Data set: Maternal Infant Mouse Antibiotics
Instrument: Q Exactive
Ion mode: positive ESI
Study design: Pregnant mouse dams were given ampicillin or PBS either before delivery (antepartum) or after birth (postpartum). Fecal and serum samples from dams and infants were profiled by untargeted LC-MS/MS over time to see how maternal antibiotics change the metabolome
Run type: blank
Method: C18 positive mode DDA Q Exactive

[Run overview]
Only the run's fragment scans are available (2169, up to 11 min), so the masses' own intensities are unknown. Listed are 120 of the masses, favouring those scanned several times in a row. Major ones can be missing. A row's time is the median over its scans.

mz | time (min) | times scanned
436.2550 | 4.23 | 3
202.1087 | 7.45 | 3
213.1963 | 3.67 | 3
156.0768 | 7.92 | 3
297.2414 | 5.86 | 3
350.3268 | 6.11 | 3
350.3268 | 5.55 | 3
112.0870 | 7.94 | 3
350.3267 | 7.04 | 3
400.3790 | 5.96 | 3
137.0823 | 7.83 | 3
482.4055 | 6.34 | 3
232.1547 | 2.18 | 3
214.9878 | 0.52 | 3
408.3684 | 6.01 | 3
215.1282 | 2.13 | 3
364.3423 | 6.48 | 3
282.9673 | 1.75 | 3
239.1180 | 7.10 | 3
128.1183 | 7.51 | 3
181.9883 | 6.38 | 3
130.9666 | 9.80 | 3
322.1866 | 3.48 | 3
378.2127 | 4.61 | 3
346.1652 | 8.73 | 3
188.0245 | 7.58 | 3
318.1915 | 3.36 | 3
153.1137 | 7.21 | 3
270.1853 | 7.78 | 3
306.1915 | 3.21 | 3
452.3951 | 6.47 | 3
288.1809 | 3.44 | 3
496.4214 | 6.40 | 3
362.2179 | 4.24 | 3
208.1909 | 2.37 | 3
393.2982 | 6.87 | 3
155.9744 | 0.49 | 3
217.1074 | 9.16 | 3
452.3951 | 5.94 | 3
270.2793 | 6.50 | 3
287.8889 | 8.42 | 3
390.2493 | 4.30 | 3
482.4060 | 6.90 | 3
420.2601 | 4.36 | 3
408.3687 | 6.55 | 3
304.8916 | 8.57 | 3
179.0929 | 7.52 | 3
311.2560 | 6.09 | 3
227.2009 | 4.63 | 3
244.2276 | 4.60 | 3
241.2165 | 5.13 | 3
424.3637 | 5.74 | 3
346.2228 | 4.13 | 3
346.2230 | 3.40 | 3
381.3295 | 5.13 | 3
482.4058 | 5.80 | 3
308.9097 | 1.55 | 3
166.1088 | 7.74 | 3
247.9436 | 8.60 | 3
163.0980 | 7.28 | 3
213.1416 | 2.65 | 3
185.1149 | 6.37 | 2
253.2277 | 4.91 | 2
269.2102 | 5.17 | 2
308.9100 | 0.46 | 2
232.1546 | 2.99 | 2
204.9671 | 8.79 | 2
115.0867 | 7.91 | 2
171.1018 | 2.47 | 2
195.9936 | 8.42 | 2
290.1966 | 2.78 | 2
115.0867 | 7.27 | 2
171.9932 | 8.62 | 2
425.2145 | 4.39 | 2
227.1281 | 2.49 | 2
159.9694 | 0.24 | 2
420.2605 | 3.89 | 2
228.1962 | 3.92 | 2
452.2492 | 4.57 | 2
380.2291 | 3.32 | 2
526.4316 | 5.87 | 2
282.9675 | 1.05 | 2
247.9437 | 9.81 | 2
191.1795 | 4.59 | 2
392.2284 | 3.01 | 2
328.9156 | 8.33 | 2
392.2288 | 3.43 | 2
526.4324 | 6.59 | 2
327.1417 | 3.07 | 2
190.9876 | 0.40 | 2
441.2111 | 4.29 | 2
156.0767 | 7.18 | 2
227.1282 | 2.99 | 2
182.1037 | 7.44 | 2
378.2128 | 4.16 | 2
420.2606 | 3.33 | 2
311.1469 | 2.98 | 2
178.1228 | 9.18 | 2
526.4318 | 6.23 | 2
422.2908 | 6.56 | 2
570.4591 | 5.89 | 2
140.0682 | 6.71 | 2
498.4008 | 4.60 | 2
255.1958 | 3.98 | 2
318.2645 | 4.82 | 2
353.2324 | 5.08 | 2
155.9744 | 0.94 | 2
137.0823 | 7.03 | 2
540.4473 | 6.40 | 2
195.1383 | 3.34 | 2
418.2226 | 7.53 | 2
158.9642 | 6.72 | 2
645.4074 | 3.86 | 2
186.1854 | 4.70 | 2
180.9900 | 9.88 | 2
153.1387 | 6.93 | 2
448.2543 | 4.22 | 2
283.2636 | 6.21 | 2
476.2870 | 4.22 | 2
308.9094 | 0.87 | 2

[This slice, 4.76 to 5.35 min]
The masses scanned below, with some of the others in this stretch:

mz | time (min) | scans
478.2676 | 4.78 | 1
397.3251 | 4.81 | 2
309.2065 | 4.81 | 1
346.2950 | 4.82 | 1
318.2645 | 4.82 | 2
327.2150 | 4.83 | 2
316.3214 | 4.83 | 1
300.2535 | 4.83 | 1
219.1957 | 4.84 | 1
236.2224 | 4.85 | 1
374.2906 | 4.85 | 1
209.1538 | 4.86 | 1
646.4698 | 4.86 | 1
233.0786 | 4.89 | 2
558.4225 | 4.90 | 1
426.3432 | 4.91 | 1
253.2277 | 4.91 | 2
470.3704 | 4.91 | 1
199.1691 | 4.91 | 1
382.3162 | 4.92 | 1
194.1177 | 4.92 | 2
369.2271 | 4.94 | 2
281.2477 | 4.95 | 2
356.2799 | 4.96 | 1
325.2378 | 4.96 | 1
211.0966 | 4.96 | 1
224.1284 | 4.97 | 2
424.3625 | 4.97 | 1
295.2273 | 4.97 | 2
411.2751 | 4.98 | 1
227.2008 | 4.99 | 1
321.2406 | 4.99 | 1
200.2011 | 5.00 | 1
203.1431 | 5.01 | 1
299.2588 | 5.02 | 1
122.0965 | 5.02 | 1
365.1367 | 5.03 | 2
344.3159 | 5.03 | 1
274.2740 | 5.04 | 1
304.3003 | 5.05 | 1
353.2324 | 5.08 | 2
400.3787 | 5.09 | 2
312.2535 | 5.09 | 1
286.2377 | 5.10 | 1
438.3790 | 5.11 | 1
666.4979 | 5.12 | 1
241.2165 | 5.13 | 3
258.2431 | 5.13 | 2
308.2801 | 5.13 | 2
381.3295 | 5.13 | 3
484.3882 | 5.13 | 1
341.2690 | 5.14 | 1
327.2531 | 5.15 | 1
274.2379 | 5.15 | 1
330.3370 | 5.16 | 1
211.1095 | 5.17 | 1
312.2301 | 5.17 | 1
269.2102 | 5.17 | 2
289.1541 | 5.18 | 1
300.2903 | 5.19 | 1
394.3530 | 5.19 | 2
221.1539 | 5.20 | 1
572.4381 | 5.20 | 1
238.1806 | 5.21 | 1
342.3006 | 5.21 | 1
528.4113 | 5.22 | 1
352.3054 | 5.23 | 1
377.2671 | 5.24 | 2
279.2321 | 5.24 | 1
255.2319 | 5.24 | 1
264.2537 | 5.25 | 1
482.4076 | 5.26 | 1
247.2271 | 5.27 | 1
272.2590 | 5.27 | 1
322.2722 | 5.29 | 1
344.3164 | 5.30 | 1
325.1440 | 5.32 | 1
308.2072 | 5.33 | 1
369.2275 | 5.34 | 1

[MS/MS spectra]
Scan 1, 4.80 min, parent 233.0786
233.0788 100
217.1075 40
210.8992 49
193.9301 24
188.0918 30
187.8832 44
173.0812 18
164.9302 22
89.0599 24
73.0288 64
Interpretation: Ion formula probably C11H14NaO4+. This ion alone may not settle the call.

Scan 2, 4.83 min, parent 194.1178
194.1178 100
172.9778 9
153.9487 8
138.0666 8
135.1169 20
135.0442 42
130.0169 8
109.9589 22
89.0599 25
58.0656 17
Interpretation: Ion formula probably C11H16NO2+.
Possible structures (probability): (4-carboxyphenyl)methyl-trimethylazanium, C[N+](C)(C)Cc1ccc(C(=O)O)cc1 as [M]+ 0.15 | 1,3-Benzodioxolylbutanamine, CCC(N)Cc1ccc2c(c1)OCO2 as [M+H]+ 0.08 | something else 0.77
Peaks: m/z 194.1178 C11H16NO2+ precursor | m/z 135.1169 C10H15+ | m/z 135.0442 C8H7O2+ | m/z 58.0656 C3H8N+

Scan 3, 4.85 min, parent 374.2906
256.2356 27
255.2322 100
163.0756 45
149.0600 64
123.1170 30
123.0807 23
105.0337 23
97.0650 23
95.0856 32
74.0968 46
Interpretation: Ion formula probably C20H40NO5+.
Peaks: m/z 255.2322 C16H31O2+ | m/z 163.0756 C10H11O2+ | m/z 149.0600 C9H9O2+ | m/z 123.1170 C9H15+ | m/z 105.0337 C7H5O+ | m/z 97.0650 C6H9O+ | m/z 95.0856 C7H11+

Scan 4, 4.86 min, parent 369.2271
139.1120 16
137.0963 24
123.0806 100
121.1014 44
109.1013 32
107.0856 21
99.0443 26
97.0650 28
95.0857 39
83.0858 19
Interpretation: Ion C20H33O6+, likely [M+H]+ of C20H32O6; structure open.
Peaks: m/z 139.1120 C9H15O+ | m/z 137.0963 C9H13O+ | m/z 121.1014 C9H13+ | m/z 109.1013 C8H13+ | m/z 107.0856 C8H11+ | m/z 99.0443 C5H7O2+ | m/z 97.0650 C6H9O+ | m/z 95.0857 C7H11+ | m/z 83.0858 C6H11+

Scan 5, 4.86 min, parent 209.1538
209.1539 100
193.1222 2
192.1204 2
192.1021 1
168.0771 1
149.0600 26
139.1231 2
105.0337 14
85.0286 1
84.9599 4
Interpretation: Ion formula probably C13H21O2+.

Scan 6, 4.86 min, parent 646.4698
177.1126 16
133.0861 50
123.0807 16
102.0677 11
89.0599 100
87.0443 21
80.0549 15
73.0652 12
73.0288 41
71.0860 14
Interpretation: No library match. No formula scored well. Small ions: 133.0861 C6H13O3+, 89.0599 C4H9O2+, 87.0443 C4H7O2+, 73.0652 C4H9O+, 73.0288 C3H5O2+, 71.0860 C5H11+. Possible markers: 133.0861 (polyethylene glycol unit), 89.0599 (polyethylene glycol unit).

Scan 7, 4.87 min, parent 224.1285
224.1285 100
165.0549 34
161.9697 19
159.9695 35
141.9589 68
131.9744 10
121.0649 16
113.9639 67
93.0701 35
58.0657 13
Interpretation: Composition C12H18NO3+; not identified further. This scan alone may not settle the call. Much of the strong signal is not assigned to this ion.

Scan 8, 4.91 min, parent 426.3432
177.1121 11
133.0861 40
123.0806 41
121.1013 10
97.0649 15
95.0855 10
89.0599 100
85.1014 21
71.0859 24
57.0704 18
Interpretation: Ion C21H48NO7+, likely [M+NH4]+ of C21H44O7; structure open. Likely class: Organooxygen compounds.
Possible structures for C21H44O7 [M+NH4]+ (probability): CCCCCCCCCOCCOCCOCCOCCOCCOCCO 0.26 | something else 0.74
Peaks: m/z 177.1121 C8H17O4+ | m/z 133.0861 C6H13O3+ | m/z 121.1013 C9H13+ | m/z 97.0649 C6H9O+ | m/z 95.0855 C7H11+ | m/z 89.0599 C4H9O2+ | m/z 85.1014 C6H13+ | m/z 71.0859 C5H11+ | m/z 57.0704 C4H9+

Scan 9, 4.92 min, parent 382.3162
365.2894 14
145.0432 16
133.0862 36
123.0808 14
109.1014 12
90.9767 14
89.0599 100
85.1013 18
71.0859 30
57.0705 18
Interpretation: Ion C19H44NO6+, likely [M+NH4]+ of C19H40O6; structure open. Likely class: Organooxygen compounds.
Possible structures for C19H40O6 [M+NH4]+ (probability): 3,6,9,12,15-Pentaoxatetracosan-1-ol, CCCCCCCCCOCCOCCOCCOCCOCCO 0.31 | CC(C)CCCCCCOCCOCCOCCOCCOCCO 0.06 | CCC(C)CCCCCOCCOCCOCCOCCOCCO 0.05 | something else 0.58
Peaks: m/z 365.2894 C19H41O6+ | m/z 133.0862 C6H13O3+ | m/z 109.1014 C8H13+ | m/z 89.0599 C4H9O2+ | m/z 85.1013 C6H13+ | m/z 71.0859 C5H11+ | m/z 57.0705 C4H9+

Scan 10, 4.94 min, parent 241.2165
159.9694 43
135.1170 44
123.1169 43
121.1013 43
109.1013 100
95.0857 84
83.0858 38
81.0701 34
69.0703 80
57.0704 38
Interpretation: Composition C15H29O2+; not identified further.
Peaks: m/z 123.1169 C9H15+ | m/z 121.1013 C9H13+ | m/z 109.1013 C8H13+ | m/z 95.0857 C7H11+ | m/z 83.0858 C6H11+ | m/z 81.0701 C6H9+ | m/z 69.0703 C5H9+ | m/z 57.0704 C4H9+

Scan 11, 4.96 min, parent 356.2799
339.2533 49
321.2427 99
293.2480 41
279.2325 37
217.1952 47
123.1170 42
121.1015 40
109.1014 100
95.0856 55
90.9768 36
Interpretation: Composition C20H38NO4+; not identified further.
Peaks: m/z 339.2533 C20H35O4+ | m/z 321.2427 C20H33O3+ | m/z 293.2480 C19H33O2+ | m/z 279.2325 C18H31O2+ | m/z 123.1170 C9H15+ | m/z 121.1015 C9H13+ | m/z 109.1014 C8H13+ | m/z 95.0856 C7H11+

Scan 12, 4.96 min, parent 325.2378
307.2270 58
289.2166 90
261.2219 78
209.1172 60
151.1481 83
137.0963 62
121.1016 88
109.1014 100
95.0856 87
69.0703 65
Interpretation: Composition C19H33O4+; not identified further.
Peaks: m/z 307.2270 C19H31O3+ | m/z 289.2166 C19H29O2+ | m/z 261.2219 C18H29O+ | m/z 209.1172 C12H17O3+ | m/z 151.1481 C11H19+ | m/z 137.0963 C9H13O+ | m/z 121.1016 C9H13+ | m/z 109.1014 C8H13+ | m/z 95.0856 C7H11+ | m/z 69.0703 C5H9+

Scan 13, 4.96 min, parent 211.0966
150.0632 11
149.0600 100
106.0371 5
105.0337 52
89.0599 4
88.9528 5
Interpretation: Ion C11H15O4+, likely [M+H]+ of C11H14O4; structure open. Likely class: Benzene and substituted derivatives.
Possible structures for C11H14O4 [M+H]+ (probability): 2-(2-Hydroxyethoxy)ethyl benzoate, O=C(OCCOCCO)c1ccccc1 0.55 | something else 0.45
Peaks: m/z 149.0600 C9H9O2+ | m/z 105.0337 C7H5O+ | m/z 89.0599 C4H9O2+

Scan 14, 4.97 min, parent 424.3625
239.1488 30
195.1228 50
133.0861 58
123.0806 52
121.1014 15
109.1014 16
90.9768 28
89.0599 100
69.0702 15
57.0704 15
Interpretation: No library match. No formula scored well. Small ions: 133.0861 C6H13O3+, 121.1014 C9H13+, 109.1014 C8H13+, 89.0599 C4H9O2+, 69.0702 C5H9+, 57.0704 C4H9+. Possible markers: 133.0861 (polyethylene glycol unit), 89.0599 (polyethylene glycol unit).

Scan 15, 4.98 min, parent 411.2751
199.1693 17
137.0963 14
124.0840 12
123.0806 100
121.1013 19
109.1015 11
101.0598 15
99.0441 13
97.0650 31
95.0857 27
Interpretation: Ion formula probably C23H39O6+.
Peaks: m/z 199.1693 C12H23O2+ | m/z 137.0963 C9H13O+ | m/z 121.1013 C9H13+ | m/z 109.1015 C8H13+ | m/z 101.0598 C5H9O2+ | m/z 99.0441 C5H7O2+ | m/z 97.0650 C6H9O+ | m/z 95.0857 C7H11+

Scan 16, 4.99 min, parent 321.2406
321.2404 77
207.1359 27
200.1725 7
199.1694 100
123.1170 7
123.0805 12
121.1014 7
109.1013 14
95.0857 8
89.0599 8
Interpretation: Ion C18H34NaO3+, likely [M+Na]+ of C18H34O3; structure open.
Peaks: m/z 321.2404 C18H34NaO3+ precursor | m/z 207.1359 C11H20NaO2+ | m/z 199.1694 C12H23O2+ | m/z 123.1170 C9H15+ | m/z 121.1014 C9H13+ | m/z 109.1013 C8H13+ | m/z 95.0857 C7H11+

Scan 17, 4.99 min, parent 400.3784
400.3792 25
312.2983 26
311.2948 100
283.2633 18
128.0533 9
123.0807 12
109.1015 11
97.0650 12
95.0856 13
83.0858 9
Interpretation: Ion formula probably C24H50NO3+. This scan alone may not settle the call.
Possible structures for C24H50NO3 [M]+ (probability): 2-hydroxyethyl-dimethyl-(2-octadecanoyloxyethyl)azanium, CCCCCCCCCCCCCCCCCC(=O)OCC[N+](C)(C)CCO 0.33 | something else 0.67
Peaks: m/z 400.3792 C24H50NO3+ precursor | m/z 311.2948 C20H39O2+ | m/z 283.2633 C18H35O2+ | m/z 109.1015 C8H13+ | m/z 97.0650 C6H9O+ | m/z 95.0856 C7H11+ | m/z 83.0858 C6H11+

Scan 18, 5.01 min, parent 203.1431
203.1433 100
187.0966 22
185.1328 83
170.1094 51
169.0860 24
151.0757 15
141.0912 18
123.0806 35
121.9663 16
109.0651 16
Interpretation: Composition C14H19O+; not identified further.
Peaks: m/z 203.1433 C14H19O+ precursor | m/z 185.1328 C14H17+ | m/z 170.1094 C13H14+• | m/z 109.0651 C7H9O+

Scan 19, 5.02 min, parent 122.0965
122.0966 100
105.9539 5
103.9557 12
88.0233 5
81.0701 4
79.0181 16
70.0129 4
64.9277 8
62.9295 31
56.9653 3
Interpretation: Ion formula probably C8H12N+. This spectrum alone may not be enough to confirm it.

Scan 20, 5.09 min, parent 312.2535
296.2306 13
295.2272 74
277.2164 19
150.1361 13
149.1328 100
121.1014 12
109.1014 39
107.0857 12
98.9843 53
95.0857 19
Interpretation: Ion C18H34NO3+, likely [M+NH4]+ of C18H30O3; structure open.
Peaks: m/z 295.2272 C18H31O3+ | m/z 277.2164 C18H29O2+ | m/z 149.1328 C11H17+ | m/z 121.1014 C9H13+ | m/z 109.1014 C8H13+ | m/z 107.0857 C8H11+ | m/z 95.0857 C7H11+

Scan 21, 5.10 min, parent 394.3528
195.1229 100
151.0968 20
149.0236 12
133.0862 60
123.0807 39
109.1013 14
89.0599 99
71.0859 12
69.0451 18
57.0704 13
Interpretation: Ion C21H48NO5+, likely [M+NH4]+ of C21H44O5; structure open. Likely class: Organooxygen compounds.
Possible structures for C21H44O5 [M+NH4]+ (probability): 2-[2-[2-(2-tridecoxyethoxy)ethoxy]ethoxy]ethanol, CCCCCCCCCCCCCOCCOCCOCCOCCO 0.13 | 2-[2-[2-(2-tridecan-7-yloxyethoxy)ethoxy]ethoxy]ethanol, CCCCCCC(CCCCCC)OCCOCCOCCOCCO 0.06 | CCCCCCCCCCCC(C)OCCOCCOCCOCCO (in silico) 0.04 | something else 0.77
Peaks: m/z 195.1229 C8H19O5+ | m/z 151.0968 C6H15O4+ | m/z 109.1013 C8H13+ | m/z 71.0859 C5H11+ | m/z 57.0704 C4H9+

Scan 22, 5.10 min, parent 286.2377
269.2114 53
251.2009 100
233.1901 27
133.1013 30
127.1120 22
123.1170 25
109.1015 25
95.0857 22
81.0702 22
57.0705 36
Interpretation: Composition C16H32NO3+; not identified further.
Peaks: m/z 269.2114 C16H29O3+ | m/z 251.2009 C16H27O2+ | m/z 233.1901 C16H25O+ | m/z 133.1013 C10H13+ | m/z 127.1120 C8H15O+ | m/z 123.1170 C9H15+ | m/z 109.1015 C8H13+ | m/z 95.0857 C7H11+ | m/z 81.0702 C6H9+ | m/z 57.0705 C4H9+

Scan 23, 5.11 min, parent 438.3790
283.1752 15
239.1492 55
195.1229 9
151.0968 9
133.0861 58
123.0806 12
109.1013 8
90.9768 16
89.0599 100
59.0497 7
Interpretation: Ion C23H52NO6+, likely [M+NH4]+ of C23H48O6; structure open. Likely class: Organooxygen compounds.
Possible structures for C23H48O6 [M+NH4]+ (probability): 2-[2-[2-[2-(2-tridecoxyethoxy)ethoxy]ethoxy]ethoxy]ethanol, CCCCCCCCCCCCCOCCOCCOCCOCCOCCO 0.13 | CCCCCCCCCCCC(C)OCCOCCOCCOCCOCCO (in silico) 0.08 | CCCCCCCC(CCCCC)OCCOCCOCCOCCOCCO 0.03 | something else 0.76
Peaks: m/z 239.1492 C10H23O6+ | m/z 195.1229 C8H19O5+ | m/z 151.0968 C6H15O4+ | m/z 109.1013 C8H13+ | m/z 59.0497 C3H7O+

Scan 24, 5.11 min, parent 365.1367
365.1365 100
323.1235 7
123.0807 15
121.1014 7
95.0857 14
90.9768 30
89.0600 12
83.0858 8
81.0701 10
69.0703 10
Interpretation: Ion formula probably C20H22NaO5+. This ion alone may not settle the call.
Peaks: m/z 365.1365 C20H22NaO5+ precursor | m/z 121.1014 C9H13+ | m/z 95.0857 C7H11+ | m/z 83.0858 C6H11+ | m/z 81.0701 C6H9+ | m/z 69.0703 C5H9+

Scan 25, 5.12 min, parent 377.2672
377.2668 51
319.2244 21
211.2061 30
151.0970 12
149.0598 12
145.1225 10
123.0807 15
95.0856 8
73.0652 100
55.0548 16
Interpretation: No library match. No formula scored well. Small ions: 151.0970 C6H15O4+, 145.1225 C8H17O2+, 95.0856 C7H11+, 73.0652 C4H9O+, 55.0548 C4H7+.

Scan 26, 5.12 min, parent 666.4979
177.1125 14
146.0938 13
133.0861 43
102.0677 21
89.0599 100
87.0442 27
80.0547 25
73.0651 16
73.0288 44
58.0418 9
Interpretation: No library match. No formula scored well. Small ions: 133.0861 C6H13O3+, 89.0599 C4H9O2+, 87.0442 C4H7O2+, 73.0651 C4H9O+, 73.0288 C3H5O2+. Possible markers: 133.0861 (polyethylene glycol unit), 89.0599 (polyethylene glycol unit).

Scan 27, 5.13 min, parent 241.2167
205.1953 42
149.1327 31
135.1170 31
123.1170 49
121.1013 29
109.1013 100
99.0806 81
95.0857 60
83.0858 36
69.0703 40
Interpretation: Composition C15H29O2+; not identified further.
Peaks: m/z 205.1953 C15H25+ | m/z 123.1170 C9H15+ | m/z 121.1013 C9H13+ | m/z 109.1013 C8H13+ | m/z 99.0806 C6H11O+ | m/z 95.0857 C7H11+ | m/z 83.0858 C6H11+ | m/z 69.0703 C5H9+

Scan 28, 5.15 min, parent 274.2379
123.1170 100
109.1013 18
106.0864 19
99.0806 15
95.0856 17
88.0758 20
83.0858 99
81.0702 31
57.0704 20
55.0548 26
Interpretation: Composition C15H32NO3+; not identified further.
Peaks: m/z 123.1170 C9H15+ | m/z 109.1013 C8H13+ | m/z 99.0806 C6H11O+ | m/z 95.0856 C7H11+ | m/z 83.0858 C6H11+ | m/z 81.0702 C6H9+ | m/z 57.0704 C4H9+ | m/z 55.0548 C4H7+

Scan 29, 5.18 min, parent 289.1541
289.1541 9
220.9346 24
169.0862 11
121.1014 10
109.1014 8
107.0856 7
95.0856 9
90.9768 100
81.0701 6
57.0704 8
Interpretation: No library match. No formula scored well. Small ions: 121.1014 C9H13+, 109.1014 C8H13+, 107.0856 C8H11+, 95.0856 C7H11+, 81.0701 C6H9+, 57.0704 C4H9+.

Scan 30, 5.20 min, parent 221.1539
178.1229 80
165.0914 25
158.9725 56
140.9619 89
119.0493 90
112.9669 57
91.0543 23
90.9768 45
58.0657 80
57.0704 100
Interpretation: Composition C14H21O2+; not identified further. Much of the strong signal is not assigned to this ion.

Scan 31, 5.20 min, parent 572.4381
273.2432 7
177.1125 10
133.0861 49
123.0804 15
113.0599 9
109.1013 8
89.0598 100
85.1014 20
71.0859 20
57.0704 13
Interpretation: Ion C28H62NO10+, likely [M+NH4]+ of C28H58O10; structure open. Likely class: Organooxygen compounds.
Possible structures for C28H58O10 [M+NH4]+ (probability): CCCCCCCCCCOCCOCCOCCOCCOCCOCCOCCOCCOCCO 0.53 | CC(C)CCCCCCCOCCOCCOCCOCCOCCOCCOCCOCCOCCO 0.04 | something else 0.43
Peaks: m/z 273.2432 C16H33O3+ | m/z 177.1125 C8H17O4+ | m/z 133.0861 C6H13O3+ | m/z 113.0599 C6H9O2+ | m/z 109.1013 C8H13+ | m/z 89.0598 C4H9O2+ | m/z 85.1014 C6H13+ | m/z 71.0859 C5H11+ | m/z 57.0704 C4H9+

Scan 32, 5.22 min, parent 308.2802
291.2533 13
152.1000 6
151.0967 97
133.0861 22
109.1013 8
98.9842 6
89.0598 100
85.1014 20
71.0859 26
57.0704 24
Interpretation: Ion C16H38NO4+, likely [M+NH4]+ of C16H34O4; structure open. Likely class: Organooxygen compounds.
Possible structures for C16H34O4 [M+NH4]+ (probability): 2-[2-(2-decoxyethoxy)ethoxy]ethanol, CCCCCCCCCCOCCOCCOCCO 0.49 | 2-[2-[2-(8-methylnonoxy)ethoxy]ethoxy]ethanol, CC(C)CCCCCCCOCCOCCOCCO 0.14 | 2-[2-[2-(3-methylnonoxy)ethoxy]ethoxy]ethanol, CCCCCCC(C)CCOCCOCCOCCO 0.06 | 2-[2-[2-(7-methylnonoxy)ethoxy]ethoxy]ethanol, CCC(C)CCCCCCOCCOCCOCCO 0.04 | something else 0.27
Peaks: m/z 291.2533 C16H35O4+ | m/z 151.0967 C6H15O4+ | m/z 109.1013 C8H13+ | m/z 85.1014 C6H13+ | m/z 71.0859 C5H11+ | m/z 57.0704 C4H9+

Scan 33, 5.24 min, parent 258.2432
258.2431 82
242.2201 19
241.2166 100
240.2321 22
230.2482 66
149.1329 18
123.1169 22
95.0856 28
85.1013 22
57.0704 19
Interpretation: Composition C15H32NO2+; not identified further.
Peaks: m/z 258.2431 C15H32NO2+ precursor | m/z 241.2166 C15H29O2+ | m/z 240.2321 C15H30NO+ | m/z 230.2482 C14H32NO+ | m/z 123.1169 C9H15+ | m/z 95.0856 C7H11+ | m/z 85.1013 C6H13+ | m/z 57.0704 C4H9+

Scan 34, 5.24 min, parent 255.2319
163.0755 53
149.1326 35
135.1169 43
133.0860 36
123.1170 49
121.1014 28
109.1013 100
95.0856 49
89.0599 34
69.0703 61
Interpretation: Composition C16H31O2+; not identified further.
Peaks: m/z 135.1169 C10H15+ | m/z 123.1170 C9H15+ | m/z 121.1014 C9H13+ | m/z 109.1013 C8H13+ | m/z 95.0856 C7H11+ | m/z 69.0703 C5H9+

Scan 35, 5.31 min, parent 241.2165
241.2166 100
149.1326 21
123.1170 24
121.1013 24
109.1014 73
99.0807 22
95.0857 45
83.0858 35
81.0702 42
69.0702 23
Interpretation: Composition C15H29O2+; not identified further.
Peaks: m/z 241.2166 C15H29O2+ precursor | m/z 123.1170 C9H15+ | m/z 121.1013 C9H13+ | m/z 109.1014 C8H13+ | m/z 99.0807 C6H11O+ | m/z 95.0857 C7H11+ | m/z 83.0858 C6H11+ | m/z 81.0702 C6H9+ | m/z 69.0702 C5H9+

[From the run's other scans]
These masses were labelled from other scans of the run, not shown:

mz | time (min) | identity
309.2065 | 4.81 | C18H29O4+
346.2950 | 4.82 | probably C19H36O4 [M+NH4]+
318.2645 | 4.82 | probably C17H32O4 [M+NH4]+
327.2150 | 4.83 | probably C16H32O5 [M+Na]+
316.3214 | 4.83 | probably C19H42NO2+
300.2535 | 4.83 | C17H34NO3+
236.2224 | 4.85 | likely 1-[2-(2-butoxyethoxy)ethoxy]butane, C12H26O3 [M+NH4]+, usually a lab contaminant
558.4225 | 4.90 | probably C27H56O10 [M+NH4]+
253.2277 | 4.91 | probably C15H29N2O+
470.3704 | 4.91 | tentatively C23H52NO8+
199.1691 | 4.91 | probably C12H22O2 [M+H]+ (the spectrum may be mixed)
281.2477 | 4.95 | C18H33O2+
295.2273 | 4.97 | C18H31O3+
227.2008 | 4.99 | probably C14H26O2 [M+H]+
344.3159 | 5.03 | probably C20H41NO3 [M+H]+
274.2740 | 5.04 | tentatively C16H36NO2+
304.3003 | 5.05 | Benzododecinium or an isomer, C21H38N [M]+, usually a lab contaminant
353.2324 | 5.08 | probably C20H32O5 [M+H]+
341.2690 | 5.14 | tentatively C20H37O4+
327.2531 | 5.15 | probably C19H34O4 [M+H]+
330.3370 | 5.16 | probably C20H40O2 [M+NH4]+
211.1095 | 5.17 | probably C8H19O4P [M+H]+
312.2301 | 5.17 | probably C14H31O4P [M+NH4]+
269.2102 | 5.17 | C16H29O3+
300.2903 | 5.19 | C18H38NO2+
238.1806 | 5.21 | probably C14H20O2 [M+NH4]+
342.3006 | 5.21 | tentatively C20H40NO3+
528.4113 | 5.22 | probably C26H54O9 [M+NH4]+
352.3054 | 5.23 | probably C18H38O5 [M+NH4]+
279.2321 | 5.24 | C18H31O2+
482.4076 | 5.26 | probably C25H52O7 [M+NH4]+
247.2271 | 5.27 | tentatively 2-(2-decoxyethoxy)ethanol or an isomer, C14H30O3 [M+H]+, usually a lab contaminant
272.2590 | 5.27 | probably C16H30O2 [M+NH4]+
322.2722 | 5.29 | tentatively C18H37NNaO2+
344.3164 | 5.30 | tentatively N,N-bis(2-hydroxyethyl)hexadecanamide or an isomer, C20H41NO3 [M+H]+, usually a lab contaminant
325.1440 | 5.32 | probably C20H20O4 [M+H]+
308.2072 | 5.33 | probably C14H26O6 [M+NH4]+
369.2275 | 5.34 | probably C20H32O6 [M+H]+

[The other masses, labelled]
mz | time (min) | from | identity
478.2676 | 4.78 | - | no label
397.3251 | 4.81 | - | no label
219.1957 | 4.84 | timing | probably [M+H]+ of the molecule that gives 236.2224 (likely 1-[2-(2-butoxyethoxy)ethoxy]butane), usually a lab contaminant
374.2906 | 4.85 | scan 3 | tentatively C20H40NO5+
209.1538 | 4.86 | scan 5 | tentatively C13H21O2+
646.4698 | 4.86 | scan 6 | no label
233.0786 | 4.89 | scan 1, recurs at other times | tentatively C11H14NaO4+ (perhaps background, or a peak's tail)
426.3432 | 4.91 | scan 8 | probably C21H44O7 [M+NH4]+
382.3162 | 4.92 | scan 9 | probably C19H40O6 [M+NH4]+
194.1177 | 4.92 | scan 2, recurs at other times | tentatively C11H16NO2+ (perhaps background, or a peak's tail)
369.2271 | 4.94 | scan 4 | probably C20H32O6 [M+H]+
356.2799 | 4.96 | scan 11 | C20H38NO4+
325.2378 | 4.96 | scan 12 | C19H33O4+
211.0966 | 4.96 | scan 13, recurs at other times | probably C11H14O4 [M+H]+ (perhaps background, or a peak's tail)
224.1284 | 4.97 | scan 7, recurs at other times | probably C12H18NO3+ (the spectrum may be mixed) (perhaps background, or a peak's tail)
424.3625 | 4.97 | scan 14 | no label
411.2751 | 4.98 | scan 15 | tentatively C23H39O6+
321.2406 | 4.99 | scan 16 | probably C18H34O3 [M+Na]+
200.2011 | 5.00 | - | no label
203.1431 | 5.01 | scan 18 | C14H19O+
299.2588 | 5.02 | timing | probably [M+H]+ of the molecule that gives 321.2406 (C18H34O3)
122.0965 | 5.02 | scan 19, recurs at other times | tentatively C8H12N+ (perhaps background, or a peak's tail)
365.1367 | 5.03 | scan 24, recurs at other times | tentatively C20H22NaO5+ (perhaps background, or a peak's tail)
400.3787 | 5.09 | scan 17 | tentatively C24H50NO3+
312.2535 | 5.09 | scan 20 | probably C18H30O3 [M+NH4]+
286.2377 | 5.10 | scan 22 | C16H32NO3+
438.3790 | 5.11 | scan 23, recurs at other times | probably C23H48O6 [M+NH4]+ (perhaps background, or a peak's tail)
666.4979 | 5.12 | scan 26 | no label
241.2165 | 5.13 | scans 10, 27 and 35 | C15H29O2+
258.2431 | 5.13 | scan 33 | C15H32NO2+
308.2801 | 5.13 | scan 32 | probably C16H34O4 [M+NH4]+
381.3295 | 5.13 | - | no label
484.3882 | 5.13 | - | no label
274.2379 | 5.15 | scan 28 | C15H32NO3+
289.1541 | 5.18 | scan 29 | no label
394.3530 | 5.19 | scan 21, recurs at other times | probably C21H44O5 [M+NH4]+ (perhaps background, or a peak's tail)
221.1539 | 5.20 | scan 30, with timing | probably [M+H]+ of the molecule that gives 238.1806 (C14H20O2)
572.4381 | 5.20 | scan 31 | probably C28H58O10 [M+NH4]+
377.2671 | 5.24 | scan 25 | no label
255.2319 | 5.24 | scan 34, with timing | probably [M+H]+ of the molecule that gives 272.2590 (C16H30O2)
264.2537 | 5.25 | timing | probably [M+NH4]+ of the molecule that gives 247.2271 (tentatively 2-(2-decoxyethoxy)ethanol or an isomer), usually a lab contaminant

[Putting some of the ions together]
- At 4.85 min, 2 masses probably come from one molecule, likely 1-[2-(2-butoxyethoxy)ethoxy]butane (C12H26O3), usually a lab contaminant: 236.2224 [M+NH4]+ and 219.1957 [M+H]+.
- At 4.99 min, 2 masses probably come from one molecule, C18H34O3: 321.2406 [M+Na]+ and 299.2588 [M+H]+.
- At 5.21 min, 2 masses probably come from one molecule, C14H20O2: 238.1806 [M+NH4]+ and 221.1539 [M+H]+.
- At 5.27 min, 2 masses probably come from one molecule, tentatively 2-(2-decoxyethoxy)ethanol or an isomer (C14H30O3), usually a lab contaminant: 247.2271 [M+H]+ and 264.2537 [M+NH4]+.
- At 5.27 min, 2 masses probably come from one molecule, C16H30O2: 272.2590 [M+NH4]+ and 255.2319 [M+H]+.